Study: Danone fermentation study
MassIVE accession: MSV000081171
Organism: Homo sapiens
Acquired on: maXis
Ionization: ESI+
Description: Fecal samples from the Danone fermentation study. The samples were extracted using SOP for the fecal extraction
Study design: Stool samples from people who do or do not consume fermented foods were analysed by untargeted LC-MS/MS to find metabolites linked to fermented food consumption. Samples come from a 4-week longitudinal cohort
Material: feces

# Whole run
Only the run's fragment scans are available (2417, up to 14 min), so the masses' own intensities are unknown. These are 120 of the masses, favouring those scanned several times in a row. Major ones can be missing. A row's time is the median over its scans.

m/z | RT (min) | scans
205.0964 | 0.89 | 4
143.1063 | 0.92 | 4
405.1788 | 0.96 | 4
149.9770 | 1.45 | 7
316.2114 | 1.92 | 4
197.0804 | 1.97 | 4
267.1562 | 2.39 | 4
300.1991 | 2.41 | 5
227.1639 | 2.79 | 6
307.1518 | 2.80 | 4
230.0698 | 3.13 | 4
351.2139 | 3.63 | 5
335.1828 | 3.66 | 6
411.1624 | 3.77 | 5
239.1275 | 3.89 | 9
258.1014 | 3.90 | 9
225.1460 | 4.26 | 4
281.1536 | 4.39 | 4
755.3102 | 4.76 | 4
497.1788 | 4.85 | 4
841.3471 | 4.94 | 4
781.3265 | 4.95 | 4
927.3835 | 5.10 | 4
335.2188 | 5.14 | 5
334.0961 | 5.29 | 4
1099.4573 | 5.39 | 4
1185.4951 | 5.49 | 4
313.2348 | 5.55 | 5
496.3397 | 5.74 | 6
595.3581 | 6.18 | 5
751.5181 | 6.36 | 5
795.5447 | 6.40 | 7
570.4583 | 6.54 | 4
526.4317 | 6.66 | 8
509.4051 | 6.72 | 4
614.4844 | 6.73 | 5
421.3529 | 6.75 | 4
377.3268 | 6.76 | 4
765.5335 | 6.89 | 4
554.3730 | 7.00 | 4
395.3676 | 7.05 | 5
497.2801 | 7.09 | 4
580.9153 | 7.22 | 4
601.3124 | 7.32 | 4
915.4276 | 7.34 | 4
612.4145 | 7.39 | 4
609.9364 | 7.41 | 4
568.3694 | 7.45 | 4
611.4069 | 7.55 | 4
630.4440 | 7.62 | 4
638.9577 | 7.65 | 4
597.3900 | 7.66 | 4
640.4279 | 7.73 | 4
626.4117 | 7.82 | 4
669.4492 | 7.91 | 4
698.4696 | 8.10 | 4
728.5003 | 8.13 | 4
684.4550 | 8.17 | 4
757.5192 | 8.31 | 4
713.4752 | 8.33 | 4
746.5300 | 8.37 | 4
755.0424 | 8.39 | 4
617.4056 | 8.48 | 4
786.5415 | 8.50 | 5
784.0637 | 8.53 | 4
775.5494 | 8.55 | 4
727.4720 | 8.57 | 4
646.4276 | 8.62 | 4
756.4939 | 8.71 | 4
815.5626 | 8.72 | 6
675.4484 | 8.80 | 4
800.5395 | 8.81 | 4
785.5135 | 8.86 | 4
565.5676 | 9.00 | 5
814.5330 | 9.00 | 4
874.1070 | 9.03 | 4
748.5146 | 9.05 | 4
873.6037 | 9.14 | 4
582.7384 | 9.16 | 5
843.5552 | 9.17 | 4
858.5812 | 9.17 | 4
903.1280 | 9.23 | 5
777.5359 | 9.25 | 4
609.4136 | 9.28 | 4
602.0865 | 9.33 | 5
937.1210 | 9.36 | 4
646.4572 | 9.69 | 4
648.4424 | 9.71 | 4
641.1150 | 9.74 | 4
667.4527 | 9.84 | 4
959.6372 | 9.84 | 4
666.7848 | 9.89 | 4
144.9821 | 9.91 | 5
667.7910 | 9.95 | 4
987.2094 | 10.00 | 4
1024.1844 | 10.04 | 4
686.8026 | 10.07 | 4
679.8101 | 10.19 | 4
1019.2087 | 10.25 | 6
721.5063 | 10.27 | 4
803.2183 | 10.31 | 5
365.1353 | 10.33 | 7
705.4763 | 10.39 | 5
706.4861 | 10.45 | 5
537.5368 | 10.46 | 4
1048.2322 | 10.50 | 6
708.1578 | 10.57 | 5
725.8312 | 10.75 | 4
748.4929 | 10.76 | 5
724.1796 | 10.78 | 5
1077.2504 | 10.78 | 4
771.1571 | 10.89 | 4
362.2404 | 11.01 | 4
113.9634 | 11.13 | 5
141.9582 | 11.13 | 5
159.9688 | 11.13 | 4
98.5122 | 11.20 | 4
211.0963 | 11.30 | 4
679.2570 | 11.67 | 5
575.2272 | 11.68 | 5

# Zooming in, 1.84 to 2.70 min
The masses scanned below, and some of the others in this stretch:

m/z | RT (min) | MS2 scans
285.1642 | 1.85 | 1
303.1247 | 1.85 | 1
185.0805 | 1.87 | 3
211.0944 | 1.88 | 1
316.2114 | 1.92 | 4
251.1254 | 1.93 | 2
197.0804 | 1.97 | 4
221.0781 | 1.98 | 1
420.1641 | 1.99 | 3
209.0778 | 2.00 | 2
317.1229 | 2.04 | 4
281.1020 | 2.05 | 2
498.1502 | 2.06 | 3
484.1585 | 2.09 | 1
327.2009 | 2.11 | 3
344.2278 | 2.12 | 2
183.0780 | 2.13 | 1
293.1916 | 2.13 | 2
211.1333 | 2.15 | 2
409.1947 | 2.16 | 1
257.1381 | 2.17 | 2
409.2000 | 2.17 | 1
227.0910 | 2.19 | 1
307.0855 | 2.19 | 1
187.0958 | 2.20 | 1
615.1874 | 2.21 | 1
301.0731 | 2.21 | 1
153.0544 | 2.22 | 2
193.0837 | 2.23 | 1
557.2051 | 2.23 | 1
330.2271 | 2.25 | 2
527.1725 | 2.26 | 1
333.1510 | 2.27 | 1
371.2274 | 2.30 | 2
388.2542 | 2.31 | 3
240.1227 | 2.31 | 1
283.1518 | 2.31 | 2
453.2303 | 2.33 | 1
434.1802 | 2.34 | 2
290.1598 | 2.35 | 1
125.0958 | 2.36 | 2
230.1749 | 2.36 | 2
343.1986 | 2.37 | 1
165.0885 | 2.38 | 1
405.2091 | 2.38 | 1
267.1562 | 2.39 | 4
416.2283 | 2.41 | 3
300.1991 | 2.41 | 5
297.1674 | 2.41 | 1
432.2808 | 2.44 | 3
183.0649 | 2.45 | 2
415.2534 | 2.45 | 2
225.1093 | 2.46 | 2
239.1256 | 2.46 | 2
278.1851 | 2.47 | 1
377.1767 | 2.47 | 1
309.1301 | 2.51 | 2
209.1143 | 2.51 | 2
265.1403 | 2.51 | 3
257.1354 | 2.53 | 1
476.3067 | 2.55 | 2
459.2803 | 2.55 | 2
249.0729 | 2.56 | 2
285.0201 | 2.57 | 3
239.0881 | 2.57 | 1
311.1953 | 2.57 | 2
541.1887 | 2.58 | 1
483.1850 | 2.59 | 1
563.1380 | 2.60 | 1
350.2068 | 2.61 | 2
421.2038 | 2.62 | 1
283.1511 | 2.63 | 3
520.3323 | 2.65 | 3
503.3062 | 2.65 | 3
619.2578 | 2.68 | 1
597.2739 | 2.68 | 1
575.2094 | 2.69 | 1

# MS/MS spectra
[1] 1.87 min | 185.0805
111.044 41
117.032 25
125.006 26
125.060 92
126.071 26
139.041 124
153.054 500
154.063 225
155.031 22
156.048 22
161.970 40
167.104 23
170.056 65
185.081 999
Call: Tentatively 3,4,5-Trimethoxyphenol, COc1cc(O)cc(OC)c1OC (C9H12O4, [M+H]+). A better scan would help confirm this. Confidence 0.54.
Fragment ions:
111.044 C6H7O2+ (loss of C3H6O2)
125.060 C7H9O2+ (loss of C2H4O2)
153.054 C8H9O3+ (loss of CH4O)
154.063 C8H10O3+•
170.056 C8H10O4+•
185.081 precursor
Chance of each structure for C9H12O4 [M+H]+:
54% 3,4,5-Trimethoxyphenol, COc1cc(O)cc(OC)c1OC
5% 2,3,5-trimethoxyphenol, COc1cc(O)c(OC)c(OC)c1
41% other

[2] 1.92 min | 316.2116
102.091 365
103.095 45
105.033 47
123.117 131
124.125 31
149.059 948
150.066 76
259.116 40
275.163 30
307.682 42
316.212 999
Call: Ion C16H30NO5+, likely [M+H]+ of C16H29NO5; structure open. A better scan would help confirm this. Confidence 0.83.
Fragment ions:
102.091 C5H12NO+
105.033 C7H5O+
123.117 C9H15+ (loss of C7H15NO5)
149.059 C9H9O2+
316.212 precursor
Chance of each structure for C16H29NO5 [M+H]+:
17% COC(=O)CCC(=O)OCCN1C(C)(C)CC(O)CC1(C)C
4% COC(=O)CCC(=O)OC1CC(C)(C)N(CCO)C(C)(C)C1 (in silico)
79% other

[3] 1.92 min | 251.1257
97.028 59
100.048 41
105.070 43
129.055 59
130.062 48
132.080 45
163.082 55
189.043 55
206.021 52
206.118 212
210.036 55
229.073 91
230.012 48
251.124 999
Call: Best ion formula, uncertain: C12H20NaO4+. A better scan would help confirm this.

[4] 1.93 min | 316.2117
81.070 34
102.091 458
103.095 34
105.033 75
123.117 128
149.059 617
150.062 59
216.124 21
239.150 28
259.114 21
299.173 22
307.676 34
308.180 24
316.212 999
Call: Ion C16H30NO5+, likely [M+H]+ of C16H29NO5; structure open. A better scan would help confirm this. Confidence 0.83.
Fragment ions:
81.070 C6H9+
102.091 C5H12NO+
105.033 C7H5O+
123.117 C9H15+ (loss of C7H15NO5)
149.059 C9H9O2+
316.212 precursor
Chance of each structure for C16H29NO5 [M+H]+:
17% COC(=O)CCC(=O)OCCN1C(C)(C)CC(O)CC1(C)C
4% COC(=O)CCC(=O)OC1CC(C)(C)N(CCO)C(C)(C)C1 (in silico)
79% other

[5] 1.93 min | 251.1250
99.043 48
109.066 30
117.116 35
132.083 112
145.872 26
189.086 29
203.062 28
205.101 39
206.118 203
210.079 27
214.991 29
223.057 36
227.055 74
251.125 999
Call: Best ion formula, uncertain: C12H20NaO4+. A better scan would help confirm this.

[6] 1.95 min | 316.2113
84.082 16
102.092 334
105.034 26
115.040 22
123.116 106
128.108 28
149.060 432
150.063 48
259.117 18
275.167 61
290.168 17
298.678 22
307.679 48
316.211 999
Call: Ion C16H30NO5+, likely [M+H]+ of C16H29NO5; structure open. Confidence 0.86.
Fragment ions:
102.092 C5H12NO+
105.034 C7H5O+
123.116 C9H15+ (loss of C7H15NO5)
128.108 C7H14NO+ (loss of C9H16O4)
149.060 C9H9O2+
316.211 precursor
Chance of each structure for C16H29NO5 [M+H]+:
21% COC(=O)CCC(=O)OCCN1C(C)(C)CC(O)CC1(C)C
6% COC(=O)CCC(=O)OC1CC(C)(C)N(CCO)C(C)(C)C1 (in silico)
73% other

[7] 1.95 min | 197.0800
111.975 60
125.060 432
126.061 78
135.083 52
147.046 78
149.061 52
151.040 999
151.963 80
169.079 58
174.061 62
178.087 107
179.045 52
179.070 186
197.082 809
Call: Composition C10H13O4+; not identified further. A better scan would help confirm this.

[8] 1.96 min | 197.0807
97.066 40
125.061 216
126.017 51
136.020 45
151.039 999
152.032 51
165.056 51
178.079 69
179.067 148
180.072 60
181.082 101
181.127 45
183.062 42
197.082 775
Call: Precursor loses C2H6O to 151.039. Formula candidates: C10H13O4+, score 0.12.

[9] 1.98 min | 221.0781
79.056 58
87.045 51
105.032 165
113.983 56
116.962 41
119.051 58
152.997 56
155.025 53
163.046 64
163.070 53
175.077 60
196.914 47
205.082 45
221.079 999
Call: Best ion formula, uncertain: C10H14NaO4+. A better scan would help confirm this.

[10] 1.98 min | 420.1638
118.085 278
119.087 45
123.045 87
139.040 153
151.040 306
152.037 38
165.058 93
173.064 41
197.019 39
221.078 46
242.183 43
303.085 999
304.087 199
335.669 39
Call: Composition C21H26NO8+; not identified further. A better scan would help confirm this. Confidence 0.97.
Fragment ions:
139.040 C7H7O3+
303.085 C16H15O6+ (loss of C5H11NO2)

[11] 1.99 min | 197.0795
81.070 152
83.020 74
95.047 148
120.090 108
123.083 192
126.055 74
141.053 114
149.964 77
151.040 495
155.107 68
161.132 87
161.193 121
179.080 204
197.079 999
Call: Low-mass fragments fit 126.055 C6H8NO2+, 81.070 C6H9+.

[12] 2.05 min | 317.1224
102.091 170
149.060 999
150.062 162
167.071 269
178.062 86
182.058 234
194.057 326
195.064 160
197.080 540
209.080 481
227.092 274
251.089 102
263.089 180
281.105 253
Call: Composition C14H21O8+; not identified further. May be an in-source fragment. Confidence 0.98.
Fragment ions:
149.060 C9H9O2+ (loss of C5H12O6)
167.071 C9H11O3+ (loss of C5H10O5)
182.058 C9H10O4+•
194.057 C10H10O4+•
195.064 C10H11O4+ (loss of C4H10O4)
197.080 C10H13O4+ (loss of C4H8O4)
209.080 C11H13O4+ (loss of C3H8O4)
227.092 C11H15O5+ (loss of C3H6O3)

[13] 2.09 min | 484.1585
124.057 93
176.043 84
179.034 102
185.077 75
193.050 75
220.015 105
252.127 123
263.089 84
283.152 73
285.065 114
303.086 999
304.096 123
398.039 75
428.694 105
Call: Precursor loses C6H12O6 to 304.096.

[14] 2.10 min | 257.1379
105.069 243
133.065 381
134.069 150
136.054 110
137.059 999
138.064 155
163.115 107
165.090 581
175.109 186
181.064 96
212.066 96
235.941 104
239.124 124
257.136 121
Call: Ion C13H21O5+, likely [M+H]+ of C13H20O5; structure open. Confidence 0.72.
Fragment ions:
105.069 C8H9+ (loss of C5H12O5)
133.065 C9H9O+
137.059 C8H9O2+ (loss of C5H12O3)
165.090 C10H13O2+ (loss of C3H8O3)
257.136 precursor
Chance of each structure for C13H20O5 [M+H]+:
20% 2-[4-(3-Hydroxypropyl)-2-methoxyphenoxy]-1,3-propanediol, COc1cc(CCCO)ccc1OC(CO)CO
80% other

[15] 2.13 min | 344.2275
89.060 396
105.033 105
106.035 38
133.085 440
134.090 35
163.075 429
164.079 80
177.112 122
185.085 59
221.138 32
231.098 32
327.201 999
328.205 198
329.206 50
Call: heptaethylene glycol, OCCOCCOCCOCCOCCOCCOCCO; C14H30O8, [M+NH4]+. No standard was run. Confidence 0.91. Likely class: Organooxygen compounds.
Fragment ions:
89.060 C4H9O2+ (piece *CCOCCO)
105.033 C7H5O+
133.085 C6H13O3+ (piece *CCOCCOCCO)
163.075 C10H11O2+
177.112 C8H17O4+ (piece *CCOCCOCCOCCO)
327.201 C14H31O8+ (loss of NH3)
Chance of each structure for C14H30O8 [M+NH4]+:
91% heptaethylene glycol, OCCOCCOCCOCCOCCOCCOCCO
9% other

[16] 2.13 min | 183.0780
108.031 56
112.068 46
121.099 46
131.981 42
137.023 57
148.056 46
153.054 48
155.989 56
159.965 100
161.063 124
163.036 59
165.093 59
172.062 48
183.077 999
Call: Unknown.

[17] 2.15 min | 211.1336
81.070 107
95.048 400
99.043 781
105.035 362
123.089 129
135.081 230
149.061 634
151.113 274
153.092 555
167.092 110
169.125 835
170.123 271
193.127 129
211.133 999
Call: Composition C12H19O3+; not identified further. A better scan would help confirm this.

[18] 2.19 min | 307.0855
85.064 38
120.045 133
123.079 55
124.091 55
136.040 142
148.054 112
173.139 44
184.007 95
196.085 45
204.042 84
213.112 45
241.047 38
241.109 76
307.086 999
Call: Ion C13H15N4O3S+, likely [M+H]+ of C13H14N4O3S; structure open. Confidence 0.82.
Fragment ions:
85.064 C5H9O+
120.045 C7H6NO+ (loss of C6H9N3O2S)
123.079 C6H9N3+•
136.040 C7H6NO2+ (loss of C6H9N3OS)
148.054 C4H10N3OS+ (loss of C9H5NO2)
184.007 C7H6NO3S+ (loss of C6H9N3)
196.085 C9H12N2O3+•
213.112 C12H13N4+ (loss of CH2O3S)
241.109 C13H13N4O+ (loss of H2O2S)
307.086 precursor
Chance of each structure for C13H14N4O3S [M+H]+:
14% formylsulfamethin, Cc1cc(NS(=O)(=O)c2ccc(NC=O)cc2)nc(C)n1
11% C=Nc1ccc(S(=O)(=O)Nc2nc(C)cc(C)n2)cc1O (in silico)
5% Cc1cc(C)nc(NS(=O)(=O)c2ccc(NC=O)cc2)n1
3% 4-[(4,6-dimethylpyrimidin-2-yl)sulfamoyl]benzamide, Cc1cc(C)nc(NS(=O)(=O)c2ccc(C(N)=O)cc2)n1
67% other

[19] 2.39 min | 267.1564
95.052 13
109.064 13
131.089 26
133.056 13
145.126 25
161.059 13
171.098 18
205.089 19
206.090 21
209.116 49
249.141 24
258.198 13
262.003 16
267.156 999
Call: Best ion formula, uncertain: C13H24NaO4+. A better scan would help confirm this.

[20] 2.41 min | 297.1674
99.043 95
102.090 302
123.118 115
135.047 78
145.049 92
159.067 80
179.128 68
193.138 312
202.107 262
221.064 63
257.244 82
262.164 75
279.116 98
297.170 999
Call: Low-mass fragments fit 123.118 C9H15+.

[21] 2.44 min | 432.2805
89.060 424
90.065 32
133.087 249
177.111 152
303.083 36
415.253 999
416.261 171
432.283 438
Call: Composition C18H42NO10+; not identified further. This ion alone may not settle the call. Confidence 0.92.
Fragment ions:
89.060 C4H9O2+
415.253 C18H39O10+ (loss of NH3)
432.283 precursor

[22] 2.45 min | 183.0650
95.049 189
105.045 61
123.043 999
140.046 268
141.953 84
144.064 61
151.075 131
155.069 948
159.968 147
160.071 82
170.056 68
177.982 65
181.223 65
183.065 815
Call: Likely Syringaldehyde, COc1cc(C=O)cc(OC)c1O (C9H10O4, [M+H]+). Confidence 0.79. Likely class: Phenols.
Fragment ions:
95.049 C6H7O+ (loss of C3H4O3)
123.043 C7H7O2+ (loss of C2H4O2)
140.046 C7H8O3+•
155.069 C8H11O3+ (loss of CO)
183.065 precursor
Chance of each structure for C9H10O4 [M+H]+:
79% Syringaldehyde, COc1cc(C=O)cc(OC)c1O
21% other

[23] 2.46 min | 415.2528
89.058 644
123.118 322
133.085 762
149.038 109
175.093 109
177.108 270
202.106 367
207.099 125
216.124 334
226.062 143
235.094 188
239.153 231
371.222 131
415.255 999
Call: Likely Nonaethylene glycol, OCCOCCOCCOCCOCCOCCOCCOCCOCCO (C18H38O10, [M+H]+).

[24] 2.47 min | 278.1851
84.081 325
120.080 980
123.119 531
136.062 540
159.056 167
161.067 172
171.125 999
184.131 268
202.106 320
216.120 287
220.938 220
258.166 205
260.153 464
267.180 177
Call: Low-mass fragments fit 120.080 C8H10N+, 84.081 C5H10N+. Often a marker: 120.080 (phenylalanine immonium), 84.081 (lysine or pipecolate immonium); isomers are possible.

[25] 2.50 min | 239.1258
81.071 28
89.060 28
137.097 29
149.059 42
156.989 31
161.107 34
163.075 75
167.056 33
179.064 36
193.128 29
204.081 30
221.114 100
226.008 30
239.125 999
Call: Best ion formula, uncertain: C11H20NaO4+. A better scan would help confirm this.

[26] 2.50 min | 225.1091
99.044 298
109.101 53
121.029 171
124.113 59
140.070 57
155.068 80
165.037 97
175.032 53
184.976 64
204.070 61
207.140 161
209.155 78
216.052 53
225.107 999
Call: Low-mass fragments fit 109.101 C8H13+.

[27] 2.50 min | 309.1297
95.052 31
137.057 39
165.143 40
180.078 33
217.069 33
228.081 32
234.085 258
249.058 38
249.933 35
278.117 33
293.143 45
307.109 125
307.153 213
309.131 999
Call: Best ion formula, uncertain: C14H22NaO6+. A better scan would help confirm this.

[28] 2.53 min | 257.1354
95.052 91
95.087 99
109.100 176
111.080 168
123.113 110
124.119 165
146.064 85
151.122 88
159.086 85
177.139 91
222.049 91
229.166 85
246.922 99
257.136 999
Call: Composition C11H22NaO5+; not identified further. This ion alone may not settle the call.

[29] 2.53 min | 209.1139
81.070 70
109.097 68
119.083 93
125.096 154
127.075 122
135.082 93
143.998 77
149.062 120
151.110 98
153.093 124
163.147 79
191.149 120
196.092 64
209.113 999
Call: Best ion formula, uncertain: C10H18NaO3+. A better scan would help confirm this.

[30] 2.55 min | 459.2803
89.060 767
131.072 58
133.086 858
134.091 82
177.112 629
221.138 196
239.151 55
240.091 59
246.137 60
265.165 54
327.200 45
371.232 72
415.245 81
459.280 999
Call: C20H42O11, [M+H]+: decaethylene glycol or an isomer (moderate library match). OCCOCCOCCOCCOCCOCCOCCOCCOCCOCCO. Compound class: Organooxygen compounds.
Fragment ions:
89.060 C4H9O2+
133.086 C6H13O3+
177.112 C8H17O4+
221.138 C10H21O5+
265.165 C12H25O6+ (loss of C8H18O5)
327.200 C14H31O8+ (loss of C6H12O3)
459.280 precursor

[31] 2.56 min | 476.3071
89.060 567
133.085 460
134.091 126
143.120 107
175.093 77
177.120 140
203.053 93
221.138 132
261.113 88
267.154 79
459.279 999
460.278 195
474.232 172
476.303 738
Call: Elutes with scan 30, and together they fit one molecule, C20H42O11, as [M+H]+ there and [M+NH4]+ here. Likely decaethylene glycol, OCCOCCOCCOCCOCCOCCOCCOCCOCCOCCO (C20H42O11, [M+NH4]+). Confidence 0.90.
Fragment ions:
89.060 C4H9O2+ (piece *CCOCCO)
133.085 C6H13O3+ (piece *CCOCCOCCO)
221.138 C10H21O5+ (piece *CCOCCOCCOCCOCCO)
261.113 C15H17O4+
459.279 C20H43O11+ (loss of NH3)
476.303 precursor
Chance of each structure for C20H42O11 [M+NH4]+:
90% decaethylene glycol, OCCOCCOCCOCCOCCOCCOCCOCCOCCOCCO
10% other

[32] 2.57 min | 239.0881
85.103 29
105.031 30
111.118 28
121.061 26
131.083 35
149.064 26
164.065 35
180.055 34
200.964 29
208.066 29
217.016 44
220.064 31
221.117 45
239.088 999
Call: Best ion formula, uncertain: C10H16NaO5+. This ion alone may not settle the call.

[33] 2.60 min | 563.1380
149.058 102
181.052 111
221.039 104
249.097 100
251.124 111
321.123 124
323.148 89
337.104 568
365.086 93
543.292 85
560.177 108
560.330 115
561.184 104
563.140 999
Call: Best ion formula, uncertain: C24H28NaO14+. A better scan would help confirm this. Confidence 0.79.
Fragment ions:
149.058 C7H10NaO2+
249.097 C10H17O7+
251.124 C12H20NaO4+
337.104 C18H18NaO5+
365.086 C17H17O9+ (loss of C7H11NaO5)
563.140 precursor

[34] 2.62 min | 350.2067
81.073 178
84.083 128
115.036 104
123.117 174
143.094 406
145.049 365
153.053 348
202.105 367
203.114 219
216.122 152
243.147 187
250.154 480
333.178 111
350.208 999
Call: Low-mass fragments fit 123.117 C9H15+.

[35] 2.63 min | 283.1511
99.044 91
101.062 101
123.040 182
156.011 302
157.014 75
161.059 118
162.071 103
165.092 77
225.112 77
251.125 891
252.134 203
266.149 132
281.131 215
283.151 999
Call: Precursor loses CH4O to 251.125. Low-mass fragments fit 99.044 C5H7O2+.

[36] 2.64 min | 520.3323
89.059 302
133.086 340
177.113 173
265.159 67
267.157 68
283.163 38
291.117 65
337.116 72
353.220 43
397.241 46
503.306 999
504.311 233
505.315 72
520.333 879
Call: Likely undecaethylene glycol, OCCOCCOCCOCCOCCOCCOCCOCCOCCOCCOCCO (C22H46O12, [M+NH4]+). Confidence 0.82. Likely class: Organooxygen compounds.
Fragment ions:
89.059 C4H9O2+ (piece *CCOCCO)
133.086 C6H13O3+ (piece *CCOCCOCCO)
177.113 C8H17O4+ (piece *CCOCCOCCOCCO)
265.159 C19H21O+
267.157 C15H23O4+
503.306 C22H47O12+ (loss of NH3)
520.333 precursor
Chance of each structure for C22H46O12 [M+NH4]+:
82% undecaethylene glycol, OCCOCCOCCOCCOCCOCCOCCOCCOCCOCCOCCO
18% other

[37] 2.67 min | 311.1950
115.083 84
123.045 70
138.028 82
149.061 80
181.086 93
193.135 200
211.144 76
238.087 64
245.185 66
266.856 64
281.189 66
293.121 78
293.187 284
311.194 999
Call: No confident match or formula.

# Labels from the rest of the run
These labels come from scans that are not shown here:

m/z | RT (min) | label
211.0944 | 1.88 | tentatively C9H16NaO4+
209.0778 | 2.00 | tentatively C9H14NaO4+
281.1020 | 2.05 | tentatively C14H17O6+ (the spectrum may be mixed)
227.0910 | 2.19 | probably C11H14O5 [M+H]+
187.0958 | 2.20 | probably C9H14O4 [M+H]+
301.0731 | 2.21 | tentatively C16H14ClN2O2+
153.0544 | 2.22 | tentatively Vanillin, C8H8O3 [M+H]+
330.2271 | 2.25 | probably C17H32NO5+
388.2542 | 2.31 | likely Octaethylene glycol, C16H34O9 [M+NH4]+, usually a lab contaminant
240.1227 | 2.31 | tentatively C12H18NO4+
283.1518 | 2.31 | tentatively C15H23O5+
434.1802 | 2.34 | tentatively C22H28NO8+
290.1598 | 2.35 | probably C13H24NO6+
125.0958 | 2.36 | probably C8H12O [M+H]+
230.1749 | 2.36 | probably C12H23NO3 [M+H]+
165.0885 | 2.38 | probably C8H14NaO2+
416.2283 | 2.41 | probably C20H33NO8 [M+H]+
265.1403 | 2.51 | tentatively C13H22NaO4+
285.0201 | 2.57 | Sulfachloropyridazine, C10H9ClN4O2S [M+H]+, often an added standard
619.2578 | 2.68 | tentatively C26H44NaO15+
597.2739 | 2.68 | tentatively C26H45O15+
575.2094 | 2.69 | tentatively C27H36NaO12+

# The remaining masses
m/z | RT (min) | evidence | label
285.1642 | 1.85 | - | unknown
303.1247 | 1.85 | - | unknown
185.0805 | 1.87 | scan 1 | tentatively 3,4,5-Trimethoxyphenol, C9H12O4 [M+H]+
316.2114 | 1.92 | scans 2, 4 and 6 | probably C16H29NO5 [M+H]+
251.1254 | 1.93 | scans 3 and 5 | tentatively C12H20NaO4+
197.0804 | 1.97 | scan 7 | probably C10H13O4+
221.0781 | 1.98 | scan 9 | tentatively C10H14NaO4+
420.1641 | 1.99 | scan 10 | probably C21H26NO8+
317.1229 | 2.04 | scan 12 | C14H21O8+
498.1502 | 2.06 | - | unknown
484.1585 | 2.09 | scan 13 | unknown
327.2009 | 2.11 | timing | probably [M+H]+ of the molecule that gives 344.2278 (heptaethylene glycol), usually a lab contaminant
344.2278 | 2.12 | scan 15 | heptaethylene glycol, C14H30O8 [M+NH4]+, usually a lab contaminant
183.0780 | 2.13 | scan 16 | unknown
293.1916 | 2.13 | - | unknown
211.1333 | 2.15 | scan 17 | probably C12H19O3+
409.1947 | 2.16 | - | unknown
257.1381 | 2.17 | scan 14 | probably C13H20O5 [M+H]+
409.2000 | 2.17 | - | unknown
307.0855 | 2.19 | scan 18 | probably C13H14N4O3S [M+H]+
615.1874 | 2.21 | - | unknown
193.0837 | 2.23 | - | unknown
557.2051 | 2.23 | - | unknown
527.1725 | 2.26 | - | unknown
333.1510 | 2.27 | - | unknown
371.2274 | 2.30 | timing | probably [M+H]+ of the molecule that gives 388.2542 (likely Octaethylene glycol), usually a lab contaminant
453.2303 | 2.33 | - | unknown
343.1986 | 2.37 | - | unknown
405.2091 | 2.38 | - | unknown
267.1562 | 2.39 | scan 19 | tentatively C13H24NaO4+
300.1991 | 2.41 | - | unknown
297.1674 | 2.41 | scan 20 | unknown
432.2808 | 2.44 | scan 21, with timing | probably [M+NH4]+ of the molecule that gives 415.2534 (likely Nonaethylene glycol), usually a lab contaminant
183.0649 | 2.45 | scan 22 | likely Syringaldehyde, C9H10O4 [M+H]+
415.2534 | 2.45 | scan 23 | likely Nonaethylene glycol, C18H38O10 [M+H]+, usually a lab contaminant
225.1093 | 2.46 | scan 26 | unknown
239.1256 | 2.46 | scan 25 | tentatively C11H20NaO4+
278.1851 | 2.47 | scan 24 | unknown
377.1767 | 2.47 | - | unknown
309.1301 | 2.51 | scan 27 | tentatively C14H22NaO6+
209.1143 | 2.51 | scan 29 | tentatively C10H18NaO3+
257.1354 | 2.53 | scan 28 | probably C11H22NaO5+
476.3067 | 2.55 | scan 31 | likely decaethylene glycol, C20H42O11 [M+NH4]+, usually a lab contaminant
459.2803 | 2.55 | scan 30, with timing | probably [M+H]+ of the molecule that gives 476.3067 (likely decaethylene glycol), usually a lab contaminant
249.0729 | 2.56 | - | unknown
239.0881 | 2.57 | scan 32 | tentatively C10H16NaO5+
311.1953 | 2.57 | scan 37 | unknown
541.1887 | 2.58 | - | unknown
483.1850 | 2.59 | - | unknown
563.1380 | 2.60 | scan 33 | tentatively C24H28NaO14+
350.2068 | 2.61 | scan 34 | unknown
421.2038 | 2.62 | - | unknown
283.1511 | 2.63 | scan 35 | unknown
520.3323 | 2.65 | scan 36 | likely undecaethylene glycol, C22H46O12 [M+NH4]+, usually a lab contaminant
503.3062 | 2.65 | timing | probably [M+H]+ of the molecule that gives 520.3323 (likely undecaethylene glycol), usually a lab contaminant

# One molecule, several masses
- At 2.12 min, 2 masses probably come from one molecule, heptaethylene glycol (C14H30O8), usually a lab contaminant: 344.2278 [M+NH4]+ and 327.2009 [M+H]+.
- At 2.31 min, 2 masses probably come from one molecule, likely Octaethylene glycol (C16H34O9), usually a lab contaminant: 388.2542 [M+NH4]+ and 371.2274 [M+H]+.
- At 2.45 min, 2 masses probably come from one molecule, likely Nonaethylene glycol (C18H38O10), usually a lab contaminant: 415.2534 [M+H]+ and 432.2808 [M+NH4]+.
- At 2.55 min, 2 masses probably come from one molecule, likely decaethylene glycol (C20H42O11), usually a lab contaminant: 476.3067 [M+NH4]+ and 459.2803 [M+H]+.
- At 2.65 min, 2 masses probably come from one molecule, likely undecaethylene glycol (C22H46O12), usually a lab contaminant: 520.3323 [M+NH4]+ and 503.3062 [M+H]+.